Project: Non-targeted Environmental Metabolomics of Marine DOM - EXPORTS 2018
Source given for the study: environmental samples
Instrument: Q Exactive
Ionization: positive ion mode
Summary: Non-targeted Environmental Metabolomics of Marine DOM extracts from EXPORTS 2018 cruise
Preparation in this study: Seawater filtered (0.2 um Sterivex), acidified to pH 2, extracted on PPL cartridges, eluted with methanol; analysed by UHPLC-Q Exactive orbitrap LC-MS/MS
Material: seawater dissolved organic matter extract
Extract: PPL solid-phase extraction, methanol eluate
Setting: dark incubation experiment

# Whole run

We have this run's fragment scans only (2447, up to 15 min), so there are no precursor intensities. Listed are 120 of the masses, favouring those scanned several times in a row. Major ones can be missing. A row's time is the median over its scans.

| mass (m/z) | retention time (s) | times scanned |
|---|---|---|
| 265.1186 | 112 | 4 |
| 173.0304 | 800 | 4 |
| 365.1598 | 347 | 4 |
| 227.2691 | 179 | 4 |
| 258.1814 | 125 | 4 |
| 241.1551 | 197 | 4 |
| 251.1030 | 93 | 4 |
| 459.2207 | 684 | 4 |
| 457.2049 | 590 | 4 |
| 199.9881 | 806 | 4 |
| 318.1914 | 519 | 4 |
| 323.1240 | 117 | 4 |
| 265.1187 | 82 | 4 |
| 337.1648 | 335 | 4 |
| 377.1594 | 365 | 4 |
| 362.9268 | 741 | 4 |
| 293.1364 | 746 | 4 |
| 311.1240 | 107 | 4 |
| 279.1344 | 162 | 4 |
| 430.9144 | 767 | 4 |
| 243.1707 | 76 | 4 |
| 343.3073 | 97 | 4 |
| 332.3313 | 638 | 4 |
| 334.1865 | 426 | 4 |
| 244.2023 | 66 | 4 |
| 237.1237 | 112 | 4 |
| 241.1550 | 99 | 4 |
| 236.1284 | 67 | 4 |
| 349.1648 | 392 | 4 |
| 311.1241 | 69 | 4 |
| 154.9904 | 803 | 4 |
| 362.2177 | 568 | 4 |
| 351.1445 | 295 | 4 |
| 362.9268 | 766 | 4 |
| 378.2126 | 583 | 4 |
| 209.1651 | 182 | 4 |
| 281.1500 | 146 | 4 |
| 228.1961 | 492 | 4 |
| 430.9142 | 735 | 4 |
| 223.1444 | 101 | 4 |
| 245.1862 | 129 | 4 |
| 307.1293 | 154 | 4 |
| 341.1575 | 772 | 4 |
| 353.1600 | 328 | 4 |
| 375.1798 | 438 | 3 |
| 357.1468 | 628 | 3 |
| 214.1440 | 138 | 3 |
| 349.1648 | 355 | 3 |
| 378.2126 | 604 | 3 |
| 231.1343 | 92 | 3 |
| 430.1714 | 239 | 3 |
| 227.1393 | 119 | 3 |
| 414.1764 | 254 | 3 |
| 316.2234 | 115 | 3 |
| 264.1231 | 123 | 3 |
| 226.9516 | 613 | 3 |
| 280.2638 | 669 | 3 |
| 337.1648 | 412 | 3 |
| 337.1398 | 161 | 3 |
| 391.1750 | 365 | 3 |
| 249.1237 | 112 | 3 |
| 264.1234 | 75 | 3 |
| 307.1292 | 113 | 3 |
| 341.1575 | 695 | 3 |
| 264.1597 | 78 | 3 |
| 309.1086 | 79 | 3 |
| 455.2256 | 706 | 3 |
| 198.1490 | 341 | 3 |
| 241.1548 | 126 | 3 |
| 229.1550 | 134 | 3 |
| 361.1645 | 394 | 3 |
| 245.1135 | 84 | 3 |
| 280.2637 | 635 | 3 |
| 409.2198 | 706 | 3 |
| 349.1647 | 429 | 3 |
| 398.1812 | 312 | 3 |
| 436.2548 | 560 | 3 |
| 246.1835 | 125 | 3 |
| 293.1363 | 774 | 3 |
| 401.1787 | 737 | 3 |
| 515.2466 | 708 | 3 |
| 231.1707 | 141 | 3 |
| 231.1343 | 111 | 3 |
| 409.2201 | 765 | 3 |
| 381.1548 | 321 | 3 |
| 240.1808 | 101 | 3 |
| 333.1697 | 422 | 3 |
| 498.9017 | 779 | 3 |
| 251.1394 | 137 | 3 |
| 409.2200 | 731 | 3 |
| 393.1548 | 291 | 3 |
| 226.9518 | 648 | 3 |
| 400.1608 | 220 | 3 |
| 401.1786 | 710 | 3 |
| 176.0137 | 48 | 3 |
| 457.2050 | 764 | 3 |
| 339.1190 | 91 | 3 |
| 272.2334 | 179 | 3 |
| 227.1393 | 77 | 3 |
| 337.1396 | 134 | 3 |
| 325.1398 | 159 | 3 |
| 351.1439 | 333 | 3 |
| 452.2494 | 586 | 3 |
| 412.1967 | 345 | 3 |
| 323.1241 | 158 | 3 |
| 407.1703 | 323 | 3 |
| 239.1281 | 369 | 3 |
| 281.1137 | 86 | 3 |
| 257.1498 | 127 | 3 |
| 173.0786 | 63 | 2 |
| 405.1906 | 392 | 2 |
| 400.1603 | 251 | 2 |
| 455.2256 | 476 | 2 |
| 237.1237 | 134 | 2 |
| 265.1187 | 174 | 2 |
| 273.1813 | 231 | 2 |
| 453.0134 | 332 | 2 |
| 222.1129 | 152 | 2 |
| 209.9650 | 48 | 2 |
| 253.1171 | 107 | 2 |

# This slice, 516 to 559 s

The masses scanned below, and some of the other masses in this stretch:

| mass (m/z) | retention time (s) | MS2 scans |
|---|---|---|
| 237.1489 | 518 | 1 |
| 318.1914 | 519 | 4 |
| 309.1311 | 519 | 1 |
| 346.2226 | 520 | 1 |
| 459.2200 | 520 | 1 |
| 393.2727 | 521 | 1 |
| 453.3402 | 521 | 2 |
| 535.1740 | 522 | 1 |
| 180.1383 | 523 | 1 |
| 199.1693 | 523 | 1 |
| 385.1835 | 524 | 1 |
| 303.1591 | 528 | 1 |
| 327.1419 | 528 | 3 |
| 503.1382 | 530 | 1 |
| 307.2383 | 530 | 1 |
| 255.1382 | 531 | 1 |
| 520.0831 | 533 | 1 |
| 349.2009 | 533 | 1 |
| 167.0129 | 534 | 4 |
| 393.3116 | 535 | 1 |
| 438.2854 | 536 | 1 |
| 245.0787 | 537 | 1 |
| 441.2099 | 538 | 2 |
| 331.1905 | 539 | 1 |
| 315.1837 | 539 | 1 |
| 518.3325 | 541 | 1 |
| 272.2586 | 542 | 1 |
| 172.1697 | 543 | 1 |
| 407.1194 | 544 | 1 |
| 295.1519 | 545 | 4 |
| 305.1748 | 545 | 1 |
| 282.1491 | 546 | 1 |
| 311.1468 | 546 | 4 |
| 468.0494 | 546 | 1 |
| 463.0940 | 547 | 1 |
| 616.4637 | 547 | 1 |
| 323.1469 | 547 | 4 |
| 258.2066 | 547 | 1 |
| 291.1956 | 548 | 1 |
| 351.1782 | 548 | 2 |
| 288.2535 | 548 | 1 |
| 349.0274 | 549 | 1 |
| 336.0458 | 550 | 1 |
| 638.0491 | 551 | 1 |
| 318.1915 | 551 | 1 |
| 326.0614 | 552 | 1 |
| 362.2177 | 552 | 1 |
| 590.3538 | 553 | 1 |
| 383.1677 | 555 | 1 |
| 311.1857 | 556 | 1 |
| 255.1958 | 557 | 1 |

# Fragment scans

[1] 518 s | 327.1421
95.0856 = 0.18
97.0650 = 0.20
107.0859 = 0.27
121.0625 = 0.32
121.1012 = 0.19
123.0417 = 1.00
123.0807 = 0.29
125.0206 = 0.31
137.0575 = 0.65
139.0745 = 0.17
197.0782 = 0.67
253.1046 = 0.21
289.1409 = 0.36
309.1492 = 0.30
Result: Likely formula C14H24O7 ([M+Na]+, ion C14H24NaO7+). A better scan would help confirm this. Estimated probability 0.81.
Annotated peaks: 95.0856 = C7H11+ | 97.0650 = C6H9O+ | 107.0859 = C8H11+ | 121.0625 = C6H10NaO+ | 121.1012 = C9H13+ | 123.0417 = C5H8NaO2+ | 125.0206 = C4H6NaO3+ | 137.0575 = C6H10NaO2+ | 197.0782 = C8H14NaO4+ | 253.1046 = C11H18NaO5+

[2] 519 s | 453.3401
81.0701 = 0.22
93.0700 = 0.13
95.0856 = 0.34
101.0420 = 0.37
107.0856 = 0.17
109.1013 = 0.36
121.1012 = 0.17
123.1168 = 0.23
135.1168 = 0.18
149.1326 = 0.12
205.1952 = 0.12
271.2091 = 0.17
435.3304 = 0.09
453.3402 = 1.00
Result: Mass differences fit H2O to 435.3304. Candidate ion formulas, none certain: C27H49O3S+, score 0.75. Under C27H49O3S+: peaks explained: 435.3304 C27H47O2S+, 271.2091 C16H31OS+, 205.1952 C15H25+, 149.1326 C11H17+, 135.1168 C10H15+, 123.1168 C9H15+, 121.1012 C9H13+, 109.1013 C8H13+, 107.0856 C8H11+, 101.0420 C5H9S+, 95.0856 C7H11+, 93.0700 C7H9+, 81.0701 C6H9+. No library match.

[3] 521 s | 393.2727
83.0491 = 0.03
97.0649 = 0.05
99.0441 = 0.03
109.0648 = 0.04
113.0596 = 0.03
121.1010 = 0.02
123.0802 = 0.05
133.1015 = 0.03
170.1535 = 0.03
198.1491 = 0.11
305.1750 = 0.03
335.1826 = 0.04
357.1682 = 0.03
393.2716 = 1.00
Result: Tentative composition C20H38N2NaO4+. Another ion of the same compound would help confirm this. Estimated probability 0.89.
Annotated peaks: 83.0491 = C5H7O+ | 97.0649 = C6H9O+ | 99.0441 = C5H7O2+ | 109.0648 = C7H9O+ | 113.0596 = C6H9O2+ | 121.1010 = C9H13+ | 133.1015 = C10H13+ | 170.1535 = C10H20NO+ | 198.1491 = C11H20NO2+ | 393.2716 = C20H38N2NaO4+ precursor

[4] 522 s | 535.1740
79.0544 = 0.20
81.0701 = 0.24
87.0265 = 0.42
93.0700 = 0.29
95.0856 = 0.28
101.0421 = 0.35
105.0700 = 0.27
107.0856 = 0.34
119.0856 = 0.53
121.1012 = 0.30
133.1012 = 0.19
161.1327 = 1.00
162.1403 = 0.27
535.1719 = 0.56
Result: Fragments with one fitting formula: 161.1327 C12H17+, 133.1012 C10H13+, 121.1012 C9H13+, 119.0856 C9H11+, 107.0856 C8H11+, 105.0700 C8H9+, 95.0856 C7H11+, 93.0700 C7H9+, 81.0701 C6H9+, 79.0544 C6H7+. Formula: undetermined. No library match.

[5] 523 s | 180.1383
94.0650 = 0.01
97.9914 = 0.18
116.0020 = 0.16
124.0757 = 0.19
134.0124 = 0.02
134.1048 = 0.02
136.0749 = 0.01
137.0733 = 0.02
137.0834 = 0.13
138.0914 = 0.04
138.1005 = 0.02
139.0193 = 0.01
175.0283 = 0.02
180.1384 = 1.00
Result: Ion formula C11H18NO+; adduct and structure open. A better scan would help confirm this.

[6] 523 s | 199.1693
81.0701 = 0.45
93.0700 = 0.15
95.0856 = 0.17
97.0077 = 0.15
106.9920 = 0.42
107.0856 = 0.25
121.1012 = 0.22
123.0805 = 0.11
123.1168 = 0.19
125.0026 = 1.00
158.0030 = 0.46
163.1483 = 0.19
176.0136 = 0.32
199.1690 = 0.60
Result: Ion formula C12H23O2+; adduct and structure open. Much of the strong signal is not assigned to this ion.

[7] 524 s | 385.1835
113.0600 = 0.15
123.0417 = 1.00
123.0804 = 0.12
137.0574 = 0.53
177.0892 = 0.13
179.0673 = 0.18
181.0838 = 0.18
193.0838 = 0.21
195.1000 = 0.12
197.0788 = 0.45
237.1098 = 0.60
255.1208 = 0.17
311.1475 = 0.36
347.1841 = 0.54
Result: Tentative composition C17H30NaO8+. Estimated probability 0.62.
Annotated peaks: 113.0600 = C6H9O2+ | 123.0417 = C5H8NaO2+ | 137.0574 = C6H10NaO2+ | 177.0892 = C9H14NaO2+ | 179.0673 = C8H12NaO3+ | 181.0838 = C8H14NaO3+ | 193.0838 = C9H14NaO3+ | 195.1000 = C9H16NaO3+ | 197.0788 = C8H14NaO4+ | 237.1098 = C11H18NaO4+ | 255.1208 = C11H20NaO5+ | 311.1475 = C14H24NaO6+

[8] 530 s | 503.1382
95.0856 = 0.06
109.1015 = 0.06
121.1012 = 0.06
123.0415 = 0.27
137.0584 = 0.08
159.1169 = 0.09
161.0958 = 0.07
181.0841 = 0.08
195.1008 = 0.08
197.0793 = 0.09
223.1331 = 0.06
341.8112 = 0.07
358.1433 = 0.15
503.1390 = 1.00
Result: Fragments with one fitting formula: 161.0958 C11H13O+, 159.1169 C12H15+, 121.1012 C9H13+, 109.1015 C8H13+, 95.0856 C7H11+. Formula: undetermined. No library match.

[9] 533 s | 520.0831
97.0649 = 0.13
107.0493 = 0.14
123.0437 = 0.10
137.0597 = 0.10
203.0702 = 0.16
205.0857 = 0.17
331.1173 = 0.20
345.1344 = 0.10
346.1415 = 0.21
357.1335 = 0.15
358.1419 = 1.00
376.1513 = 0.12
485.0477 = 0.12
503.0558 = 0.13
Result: Mass differences fit NH3 to 503.0558. Fragments with one fitting formula: 107.0493 C7H7O+, 97.0649 C6H9O+. Formula: undetermined. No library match.

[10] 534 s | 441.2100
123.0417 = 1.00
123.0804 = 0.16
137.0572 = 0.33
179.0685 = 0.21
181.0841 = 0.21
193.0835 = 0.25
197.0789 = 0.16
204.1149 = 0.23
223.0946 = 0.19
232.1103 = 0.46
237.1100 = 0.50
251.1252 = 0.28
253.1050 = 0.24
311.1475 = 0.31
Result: Likely formula C20H34O9 ([M+Na]+, ion C20H34NaO9+). Estimated probability 0.83.
Annotated peaks: 123.0417 = C5H8NaO2+ | 137.0572 = C6H10NaO2+ | 179.0685 = C8H12NaO3+ | 181.0841 = C8H14NaO3+ | 193.0835 = C9H14NaO3+ | 197.0789 = C8H14NaO4+ | 204.1149 = C13H16O2+• | 223.0946 = C10H16NaO4+ | 232.1103 = C14H16O3+• | 237.1100 = C11H18NaO4+ | 251.1252 = C12H20NaO4+ | 253.1050 = C11H18NaO5+ | 311.1475 = C14H24NaO6+

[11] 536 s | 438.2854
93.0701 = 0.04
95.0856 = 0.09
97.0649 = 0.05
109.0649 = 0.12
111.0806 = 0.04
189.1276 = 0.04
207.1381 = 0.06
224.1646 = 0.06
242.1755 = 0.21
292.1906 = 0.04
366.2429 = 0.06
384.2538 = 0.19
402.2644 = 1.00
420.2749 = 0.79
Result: Ion formula C24H40NO6+; adduct and structure open. Estimated probability 1.00.
Annotated peaks: 95.0856 = C7H11+ | 97.0649 = C6H9O+ | 109.0649 = C7H9O+ | 111.0806 = C7H11O+ | 189.1276 = C13H17O+ | 207.1381 = C13H19O2+ | 224.1646 = C13H22NO2+ | 242.1755 = C13H24NO3+ | 366.2429 = C24H32NO2+ | 384.2538 = C24H34NO3+ | 402.2644 = C24H36NO4+ | 420.2749 = C24H38NO5+

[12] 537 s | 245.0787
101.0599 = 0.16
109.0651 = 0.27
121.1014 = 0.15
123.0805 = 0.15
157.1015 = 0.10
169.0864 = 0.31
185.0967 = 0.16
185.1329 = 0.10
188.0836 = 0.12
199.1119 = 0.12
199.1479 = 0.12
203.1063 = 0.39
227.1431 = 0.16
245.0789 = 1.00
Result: Likely formula C12H14O4 ([M+Na]+, ion C12H14NaO4+). Estimated probability 0.86.
Annotated peaks: 101.0599 = C5H9O2+ | 109.0651 = C7H9O+ | 121.1014 = C9H13+ | 169.0864 = C9H13O3+ | 188.0836 = C12H12O2+• | 245.0789 = C12H14NaO4+ precursor

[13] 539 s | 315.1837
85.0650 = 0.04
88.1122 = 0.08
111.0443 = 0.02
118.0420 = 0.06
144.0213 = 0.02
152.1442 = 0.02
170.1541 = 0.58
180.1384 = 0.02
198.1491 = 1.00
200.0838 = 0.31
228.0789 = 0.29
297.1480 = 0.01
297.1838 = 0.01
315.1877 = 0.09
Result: Fragments with one fitting formula: 170.1541 C10H20NO+, 88.1122 C5H14N+. Candidate ion formulas, none certain: C15H28N2O3P+, score 0.14. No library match.

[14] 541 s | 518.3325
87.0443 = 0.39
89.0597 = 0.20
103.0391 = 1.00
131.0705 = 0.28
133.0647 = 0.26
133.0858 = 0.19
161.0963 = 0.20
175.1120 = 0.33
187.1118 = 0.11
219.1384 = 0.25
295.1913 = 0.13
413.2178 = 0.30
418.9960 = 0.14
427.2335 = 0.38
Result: Likely formula C26H44O9 ([M+NH4]+, ion C26H48NO9+). Estimated probability 0.96.
Annotated peaks: 87.0443 = C4H7O2+ | 89.0597 = C4H9O2+ | 103.0391 = C4H7O3+ | 131.0705 = C6H11O3+ | 133.0647 = C9H9O+ | 133.0858 = C6H13O3+ | 161.0963 = C11H13O+ | 175.1120 = C12H15O+ | 187.1118 = C13H15O+ | 219.1384 = C14H19O2+ | 295.1913 = C17H27O4+

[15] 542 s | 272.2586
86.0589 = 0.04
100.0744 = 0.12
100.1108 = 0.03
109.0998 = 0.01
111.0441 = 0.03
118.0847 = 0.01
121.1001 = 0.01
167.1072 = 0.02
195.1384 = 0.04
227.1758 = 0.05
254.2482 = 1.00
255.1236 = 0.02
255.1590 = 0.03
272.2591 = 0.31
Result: Tentative composition C16H34NO2+. A better scan would help confirm this. Estimated probability 0.80.
Annotated peaks: 254.2482 = C16H32NO+ | 272.2591 = C16H34NO2+ precursor

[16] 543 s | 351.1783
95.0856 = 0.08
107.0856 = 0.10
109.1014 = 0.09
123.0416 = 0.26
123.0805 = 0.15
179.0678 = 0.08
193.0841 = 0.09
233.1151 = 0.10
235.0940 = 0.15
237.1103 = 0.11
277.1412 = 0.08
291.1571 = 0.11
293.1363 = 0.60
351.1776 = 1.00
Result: Likely formula C17H28O6 ([M+Na]+, ion C17H28NaO6+). A better scan would help confirm this. Estimated probability 0.79.
Annotated peaks: 95.0856 = C7H11+ | 107.0856 = C8H11+ | 109.1014 = C8H13+ | 123.0416 = C5H8NaO2+ | 179.0678 = C8H12NaO3+ | 193.0841 = C9H14NaO3+ | 233.1151 = C12H18NaO3+ | 235.0940 = C11H16NaO4+ | 237.1103 = C11H18NaO4+ | 277.1412 = C14H22NaO4+ | 291.1571 = C15H24NaO4+ | 293.1363 = C14H22NaO5+ | 351.1776 = C17H28NaO6+ precursor

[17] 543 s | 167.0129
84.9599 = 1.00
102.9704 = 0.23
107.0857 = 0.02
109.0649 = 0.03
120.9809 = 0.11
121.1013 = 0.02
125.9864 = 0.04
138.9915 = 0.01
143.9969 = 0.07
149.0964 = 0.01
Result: Likely inorganic or metal-containing ion. Estimated probability 0.80.

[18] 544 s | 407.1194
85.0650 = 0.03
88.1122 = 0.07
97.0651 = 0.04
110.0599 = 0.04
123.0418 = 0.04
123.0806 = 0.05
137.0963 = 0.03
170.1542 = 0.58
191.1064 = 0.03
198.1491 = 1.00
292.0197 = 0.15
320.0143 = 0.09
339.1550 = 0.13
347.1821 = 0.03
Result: Fragments with one fitting formula: 170.1542 C10H20NO+, 88.1122 C5H14N+. Candidate ion formulas, none certain: C20H24ClN2O3S+, score 0.11. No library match.

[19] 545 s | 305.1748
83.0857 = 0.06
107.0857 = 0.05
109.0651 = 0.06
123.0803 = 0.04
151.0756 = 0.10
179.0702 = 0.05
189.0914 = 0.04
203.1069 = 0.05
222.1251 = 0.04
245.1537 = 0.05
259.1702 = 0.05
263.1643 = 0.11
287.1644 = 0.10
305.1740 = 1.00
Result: Ion formula C18H25O4+; adduct and structure open. Estimated probability 1.00.
Annotated peaks: 83.0857 = C6H11+ | 107.0857 = C8H11+ | 109.0651 = C7H9O+ | 151.0756 = C9H11O2+ | 179.0702 = C10H11O3+ | 189.0914 = C12H13O2+ | 203.1069 = C13H15O2+ | 222.1251 = C13H18O3+• | 245.1537 = C16H21O2+ | 259.1702 = C17H23O2+ | 263.1643 = C16H23O3+ | 287.1644 = C18H23O3+ | 305.1740 = C18H25O4+ precursor

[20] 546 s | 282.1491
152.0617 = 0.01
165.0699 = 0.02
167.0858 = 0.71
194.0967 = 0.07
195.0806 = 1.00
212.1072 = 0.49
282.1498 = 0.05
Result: Likely formula C18H19NO2 ([M+H]+, ion C18H20NO2+). Estimated probability 0.97.
Ranked candidates for C18H19NO2 [M+H]+: CCCC(=O)NC(C(=O)c1ccccc1)c1ccccc1 (in silico), p=0.07 | 2-methyl-N-(2-oxo-1,2-diphenylethyl)propanamide, CC(C)C(=O)NC(C(=O)c1ccccc1)c1ccccc1, p=0.05 | something else, p=0.88
Annotated peaks: 167.0858 = C13H11+ | 194.0967 = C14H12N+ | 195.0806 = C14H11O+ | 212.1072 = C14H14NO+ | 282.1498 = C18H20NO2+ precursor

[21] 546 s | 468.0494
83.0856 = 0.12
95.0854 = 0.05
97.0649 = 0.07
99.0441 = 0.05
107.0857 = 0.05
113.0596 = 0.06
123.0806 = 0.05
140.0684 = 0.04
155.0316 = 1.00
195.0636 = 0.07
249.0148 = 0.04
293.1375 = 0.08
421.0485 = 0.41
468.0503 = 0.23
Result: Fragments with one fitting formula: 113.0596 C6H9O2+, 99.0441 C5H7O2+, 97.0649 C6H9O+, 83.0856 C6H11+. Formula: undetermined. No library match.

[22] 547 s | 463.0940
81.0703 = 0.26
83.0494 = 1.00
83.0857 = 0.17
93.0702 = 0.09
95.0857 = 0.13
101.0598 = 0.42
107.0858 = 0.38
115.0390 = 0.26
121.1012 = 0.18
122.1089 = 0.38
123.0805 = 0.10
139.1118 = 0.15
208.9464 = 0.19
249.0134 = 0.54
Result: Fragments with one fitting formula: 139.1118 C9H15O+, 121.1012 C9H13+, 115.0390 C5H7O3+, 107.0858 C8H11+, 101.0598 C5H9O2+, 95.0857 C7H11+, 93.0702 C7H9+, 83.0857 C6H11+, 83.0494 C5H7O+, 81.0703 C6H9+. Candidate ion formulas, none certain: C18H24ClN2O8S+, score 0.16. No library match.

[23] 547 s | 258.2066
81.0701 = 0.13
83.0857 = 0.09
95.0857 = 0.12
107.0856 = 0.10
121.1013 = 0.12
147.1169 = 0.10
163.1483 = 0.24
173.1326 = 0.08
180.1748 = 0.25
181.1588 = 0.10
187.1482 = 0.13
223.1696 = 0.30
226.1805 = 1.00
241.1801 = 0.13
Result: Ion formula C14H28NO3+; adduct and structure open. Estimated probability 1.00. Likely class: Fatty Acyls.
Annotated peaks: 81.0701 = C6H9+ | 83.0857 = C6H11+ | 95.0857 = C7H11+ | 107.0856 = C8H11+ | 121.1013 = C9H13+ | 147.1169 = C11H15+ | 163.1483 = C12H19+ | 173.1326 = C13H17+ | 180.1748 = C12H22N+ | 181.1588 = C12H21O+ | 187.1482 = C14H19+ | 223.1696 = C14H23O2+ | 226.1805 = C13H24NO2+ | 241.1801 = C14H25O3+

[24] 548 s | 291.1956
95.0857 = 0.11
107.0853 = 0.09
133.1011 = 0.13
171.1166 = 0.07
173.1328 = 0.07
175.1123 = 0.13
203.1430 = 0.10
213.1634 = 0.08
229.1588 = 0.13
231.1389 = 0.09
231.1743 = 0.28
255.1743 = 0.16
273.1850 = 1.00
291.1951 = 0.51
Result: Likely formula C18H26O3 ([M+H]+, ion C18H27O3+). Estimated probability 0.95.
Annotated peaks: 95.0857 = C7H11+ | 107.0853 = C8H11+ | 133.1011 = C10H13+ | 171.1166 = C13H15+ | 173.1328 = C13H17+ | 175.1123 = C12H15O+ | 203.1430 = C14H19O+ | 213.1634 = C16H21+ | 229.1588 = C16H21O+ | 231.1389 = C15H19O2+ | 231.1743 = C16H23O+ | 255.1743 = C18H23O+ | 273.1850 = C18H25O2+ | 291.1951 = C18H27O3+ precursor

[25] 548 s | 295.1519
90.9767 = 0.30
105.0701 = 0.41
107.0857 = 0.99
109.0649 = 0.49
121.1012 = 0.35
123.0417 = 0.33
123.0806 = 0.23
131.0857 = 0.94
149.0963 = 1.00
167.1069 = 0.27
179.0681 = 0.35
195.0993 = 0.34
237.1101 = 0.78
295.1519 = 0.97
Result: Likely formula C14H24O5 ([M+Na]+, ion C14H24NaO5+). A better scan would help confirm this. Estimated probability 0.71.
Annotated peaks: 105.0701 = C8H9+ | 107.0857 = C8H11+ | 109.0649 = C7H9O+ | 121.1012 = C9H13+ | 123.0417 = C5H8NaO2+ | 131.0857 = C10H11+ | 149.0963 = C10H13O+ | 167.1069 = C10H15O2+ | 179.0681 = C8H12NaO3+ | 195.0993 = C9H16NaO3+ | 237.1101 = C11H18NaO4+ | 295.1519 = C14H24NaO5+ precursor

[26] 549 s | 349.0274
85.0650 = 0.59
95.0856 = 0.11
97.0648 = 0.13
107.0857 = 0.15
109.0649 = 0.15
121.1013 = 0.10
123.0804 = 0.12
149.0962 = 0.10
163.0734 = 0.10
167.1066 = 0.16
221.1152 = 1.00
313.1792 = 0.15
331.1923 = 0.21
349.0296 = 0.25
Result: Fragments with one fitting formula: 121.1013 C9H13+, 109.0649 C7H9O+, 107.0857 C8H11+, 97.0648 C6H9O+, 95.0856 C7H11+, 85.0650 C5H9O+. Formula: undetermined. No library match.

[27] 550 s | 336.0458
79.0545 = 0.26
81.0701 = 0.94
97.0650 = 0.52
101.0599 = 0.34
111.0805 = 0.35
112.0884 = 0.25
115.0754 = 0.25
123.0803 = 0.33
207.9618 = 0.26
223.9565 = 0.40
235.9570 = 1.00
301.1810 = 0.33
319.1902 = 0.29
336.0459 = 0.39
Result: Fragments with one fitting formula: 115.0754 C6H11O2+, 111.0805 C7H11O+, 101.0599 C5H9O2+, 97.0650 C6H9O+, 81.0701 C6H9+, 79.0545 C6H7+. Candidate ion formulas, none certain: C16H15ClNO3S+, score 0.25. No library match.

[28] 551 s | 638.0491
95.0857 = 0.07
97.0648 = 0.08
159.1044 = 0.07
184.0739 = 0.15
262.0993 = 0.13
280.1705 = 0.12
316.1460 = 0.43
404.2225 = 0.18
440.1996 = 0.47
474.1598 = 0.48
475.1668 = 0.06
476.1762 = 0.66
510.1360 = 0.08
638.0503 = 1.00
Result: Fragments with one fitting formula: 97.0648 C6H9O+, 95.0857 C7H11+. Formula: undetermined. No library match.

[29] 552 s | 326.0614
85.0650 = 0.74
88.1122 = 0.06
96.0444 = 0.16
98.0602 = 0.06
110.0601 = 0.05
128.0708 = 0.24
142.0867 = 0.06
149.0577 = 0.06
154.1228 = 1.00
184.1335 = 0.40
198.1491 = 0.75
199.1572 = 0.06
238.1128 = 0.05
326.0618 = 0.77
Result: Fragments with one fitting formula: 128.0708 C6H10NO2+, 110.0601 C6H8NO+, 98.0602 C5H8NO+, 96.0444 C5H6NO+, 88.1122 C5H14N+, 85.0650 C5H9O+. Formula: undetermined. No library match.

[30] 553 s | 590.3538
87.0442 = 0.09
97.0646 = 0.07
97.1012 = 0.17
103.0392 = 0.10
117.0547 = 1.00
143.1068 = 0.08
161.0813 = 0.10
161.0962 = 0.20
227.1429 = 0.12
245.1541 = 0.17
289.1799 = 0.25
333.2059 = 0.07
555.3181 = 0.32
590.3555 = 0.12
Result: Likely formula C29H48O11 ([M+NH4]+, ion C29H52NO11+). Estimated probability 0.85.
Annotated peaks: 87.0442 = C4H7O2+ | 97.0646 = C6H9O+ | 97.1012 = C7H13+ | 103.0392 = C4H7O3+ | 117.0547 = C5H9O3+ | 143.1068 = C8H15O2+ | 161.0813 = C7H13O4+ | 161.0962 = C11H13O+ | 227.1429 = C16H19O+ | 245.1541 = C16H21O2+ | 289.1799 = C18H25O3+ | 555.3181 = C29H47O10+ | 590.3555 = C29H52NO11+ precursor

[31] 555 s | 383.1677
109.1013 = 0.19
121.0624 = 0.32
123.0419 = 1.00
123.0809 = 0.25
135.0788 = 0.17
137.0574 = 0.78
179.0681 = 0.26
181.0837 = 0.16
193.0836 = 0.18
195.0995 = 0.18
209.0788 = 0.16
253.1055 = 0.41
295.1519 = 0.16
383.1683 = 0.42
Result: Tentative composition C17H28NaO8+. Estimated probability 0.76.
Annotated peaks: 109.1013 = C8H13+ | 121.0624 = C6H10NaO+ | 123.0419 = C5H8NaO2+ | 135.0788 = C7H12NaO+ | 137.0574 = C6H10NaO2+ | 179.0681 = C8H12NaO3+ | 181.0837 = C8H14NaO3+ | 193.0836 = C9H14NaO3+ | 195.0995 = C9H16NaO3+ | 209.0788 = C9H14NaO4+ | 253.1055 = C11H18NaO5+ | 295.1519 = C14H24NaO5+ | 383.1683 = C17H28NaO8+ precursor

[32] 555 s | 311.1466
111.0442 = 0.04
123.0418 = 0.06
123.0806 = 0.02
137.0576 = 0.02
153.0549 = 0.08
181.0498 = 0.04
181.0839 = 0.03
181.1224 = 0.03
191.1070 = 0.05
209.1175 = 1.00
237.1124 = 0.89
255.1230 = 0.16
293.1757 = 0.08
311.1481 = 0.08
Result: Tentative composition C14H24NaO6+. Estimated probability 0.61.
Annotated peaks: 123.0418 = C5H8NaO2+ | 153.0549 = C8H9O3+ | 191.1070 = C12H15O2+ | 209.1175 = C12H17O3+ | 237.1124 = C13H17O4+ | 255.1230 = C13H19O5+ | 311.1481 = C14H24NaO6+ precursor

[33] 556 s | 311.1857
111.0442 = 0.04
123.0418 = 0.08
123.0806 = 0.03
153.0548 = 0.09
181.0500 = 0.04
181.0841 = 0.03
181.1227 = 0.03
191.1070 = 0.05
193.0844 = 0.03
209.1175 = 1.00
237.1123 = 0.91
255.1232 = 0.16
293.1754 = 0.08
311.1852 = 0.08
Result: Likely formula C17H26O5 ([M+H]+, ion C17H27O5+). Estimated probability 0.83.
Annotated peaks: 111.0442 = C6H7O2+ | 153.0548 = C8H9O3+ | 181.0500 = C9H9O4+ | 191.1070 = C12H15O2+ | 209.1175 = C12H17O3+ | 237.1123 = C13H17O4+ | 255.1232 = C13H19O5+ | 293.1754 = C17H25O4+ | 311.1852 = C17H27O5+ precursor

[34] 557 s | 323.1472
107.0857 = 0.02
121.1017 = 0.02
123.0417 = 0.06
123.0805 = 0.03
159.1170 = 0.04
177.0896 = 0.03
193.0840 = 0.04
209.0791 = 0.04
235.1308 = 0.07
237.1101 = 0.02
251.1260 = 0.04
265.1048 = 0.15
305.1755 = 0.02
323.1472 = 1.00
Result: Tentative composition C15H24NaO6+. Estimated probability 0.81.
Annotated peaks: 107.0857 = C8H11+ | 121.1017 = C9H13+ | 123.0417 = C5H8NaO2+ | 159.1170 = C12H15+ | 177.0896 = C9H14NaO2+ | 193.0840 = C9H14NaO3+ | 209.0791 = C9H14NaO4+ | 235.1308 = C12H20NaO3+ | 237.1101 = C11H18NaO4+ | 251.1260 = C12H20NaO4+ | 265.1048 = C12H18NaO5+ | 323.1472 = C15H24NaO6+ precursor

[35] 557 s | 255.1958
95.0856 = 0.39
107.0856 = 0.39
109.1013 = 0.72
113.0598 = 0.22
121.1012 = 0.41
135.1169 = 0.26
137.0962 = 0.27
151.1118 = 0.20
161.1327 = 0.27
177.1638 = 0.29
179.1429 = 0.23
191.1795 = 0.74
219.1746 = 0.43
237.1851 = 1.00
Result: Ion formula C15H27O3+; adduct and structure open. Estimated probability 1.00.
Annotated peaks: 95.0856 = C7H11+ | 107.0856 = C8H11+ | 109.1013 = C8H13+ | 113.0598 = C6H9O2+ | 121.1012 = C9H13+ | 135.1169 = C10H15+ | 137.0962 = C9H13O+ | 151.1118 = C10H15O+ | 161.1327 = C12H17+ | 177.1638 = C13H21+ | 179.1429 = C12H19O+ | 191.1795 = C14H23+ | 219.1746 = C15H23O+ | 237.1851 = C15H25O2+

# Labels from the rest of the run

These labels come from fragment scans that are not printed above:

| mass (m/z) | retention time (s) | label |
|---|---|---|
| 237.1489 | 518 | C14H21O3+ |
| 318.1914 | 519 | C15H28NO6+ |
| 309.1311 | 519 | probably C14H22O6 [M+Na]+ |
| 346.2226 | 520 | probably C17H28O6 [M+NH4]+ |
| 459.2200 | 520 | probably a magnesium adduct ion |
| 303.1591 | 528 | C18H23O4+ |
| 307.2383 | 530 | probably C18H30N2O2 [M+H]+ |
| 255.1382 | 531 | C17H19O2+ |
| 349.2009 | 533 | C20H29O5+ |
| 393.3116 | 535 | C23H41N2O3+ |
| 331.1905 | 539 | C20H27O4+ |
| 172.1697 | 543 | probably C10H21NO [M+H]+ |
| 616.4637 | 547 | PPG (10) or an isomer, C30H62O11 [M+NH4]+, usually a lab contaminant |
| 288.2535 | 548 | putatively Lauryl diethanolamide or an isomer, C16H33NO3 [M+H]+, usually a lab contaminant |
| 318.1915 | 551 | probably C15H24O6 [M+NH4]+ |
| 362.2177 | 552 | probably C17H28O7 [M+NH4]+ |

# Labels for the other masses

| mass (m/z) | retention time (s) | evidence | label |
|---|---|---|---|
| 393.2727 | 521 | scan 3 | tentatively C20H38N2NaO4+ |
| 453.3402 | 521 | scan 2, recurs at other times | unlabelled (perhaps background, or a peak's tail) |
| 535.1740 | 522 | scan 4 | unlabelled |
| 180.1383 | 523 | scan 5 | probably C11H18NO+ |
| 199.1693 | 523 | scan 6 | probably C12H23O2+ (the spectrum may be mixed) |
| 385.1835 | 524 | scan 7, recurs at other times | tentatively C17H30NaO8+ (perhaps background, or a peak's tail) |
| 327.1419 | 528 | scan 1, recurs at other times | probably C14H24O7 [M+Na]+ (perhaps background, or a peak's tail) |
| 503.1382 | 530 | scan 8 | unlabelled |
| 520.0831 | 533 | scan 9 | unlabelled |
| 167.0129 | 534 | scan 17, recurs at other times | probably an inorganic or metal-containing ion (perhaps background, or a peak's tail) |
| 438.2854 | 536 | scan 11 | C24H40NO6+ |
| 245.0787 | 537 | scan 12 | probably C12H14O4 [M+Na]+ |
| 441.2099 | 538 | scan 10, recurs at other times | probably C20H34O9 [M+Na]+ (perhaps background, or a peak's tail) |
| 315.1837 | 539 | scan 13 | unlabelled |
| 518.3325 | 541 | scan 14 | probably C26H44O9 [M+NH4]+ |
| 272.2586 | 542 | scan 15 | tentatively C16H34NO2+ |
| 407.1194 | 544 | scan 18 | unlabelled |
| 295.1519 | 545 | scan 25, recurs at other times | probably C14H24O5 [M+Na]+ (perhaps background, or a peak's tail) |
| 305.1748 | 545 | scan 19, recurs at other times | C18H25O4+ (perhaps background, or a peak's tail) |
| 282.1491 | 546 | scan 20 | probably C18H19NO2 [M+H]+ |
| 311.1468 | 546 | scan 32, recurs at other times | tentatively C14H24NaO6+ (perhaps background, or a peak's tail) |
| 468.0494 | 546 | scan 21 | unlabelled |
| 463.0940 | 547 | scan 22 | unlabelled |
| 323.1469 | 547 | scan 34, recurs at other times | tentatively C15H24NaO6+ (perhaps background, or a peak's tail) |
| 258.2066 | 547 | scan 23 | C14H28NO3+ |
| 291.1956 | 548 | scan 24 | probably C18H26O3 [M+H]+ |
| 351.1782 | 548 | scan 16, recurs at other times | probably C17H28O6 [M+Na]+ (perhaps background, or a peak's tail) |
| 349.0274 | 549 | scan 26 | unlabelled |
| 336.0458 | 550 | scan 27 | unlabelled |
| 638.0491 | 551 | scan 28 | unlabelled |
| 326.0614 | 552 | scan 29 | unlabelled |
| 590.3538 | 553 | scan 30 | probably C29H48O11 [M+NH4]+ |
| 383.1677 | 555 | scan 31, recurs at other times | tentatively C17H28NaO8+ (perhaps background, or a peak's tail) |
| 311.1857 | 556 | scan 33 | probably C17H26O5 [M+H]+ |
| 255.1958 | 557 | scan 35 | C15H27O3+ |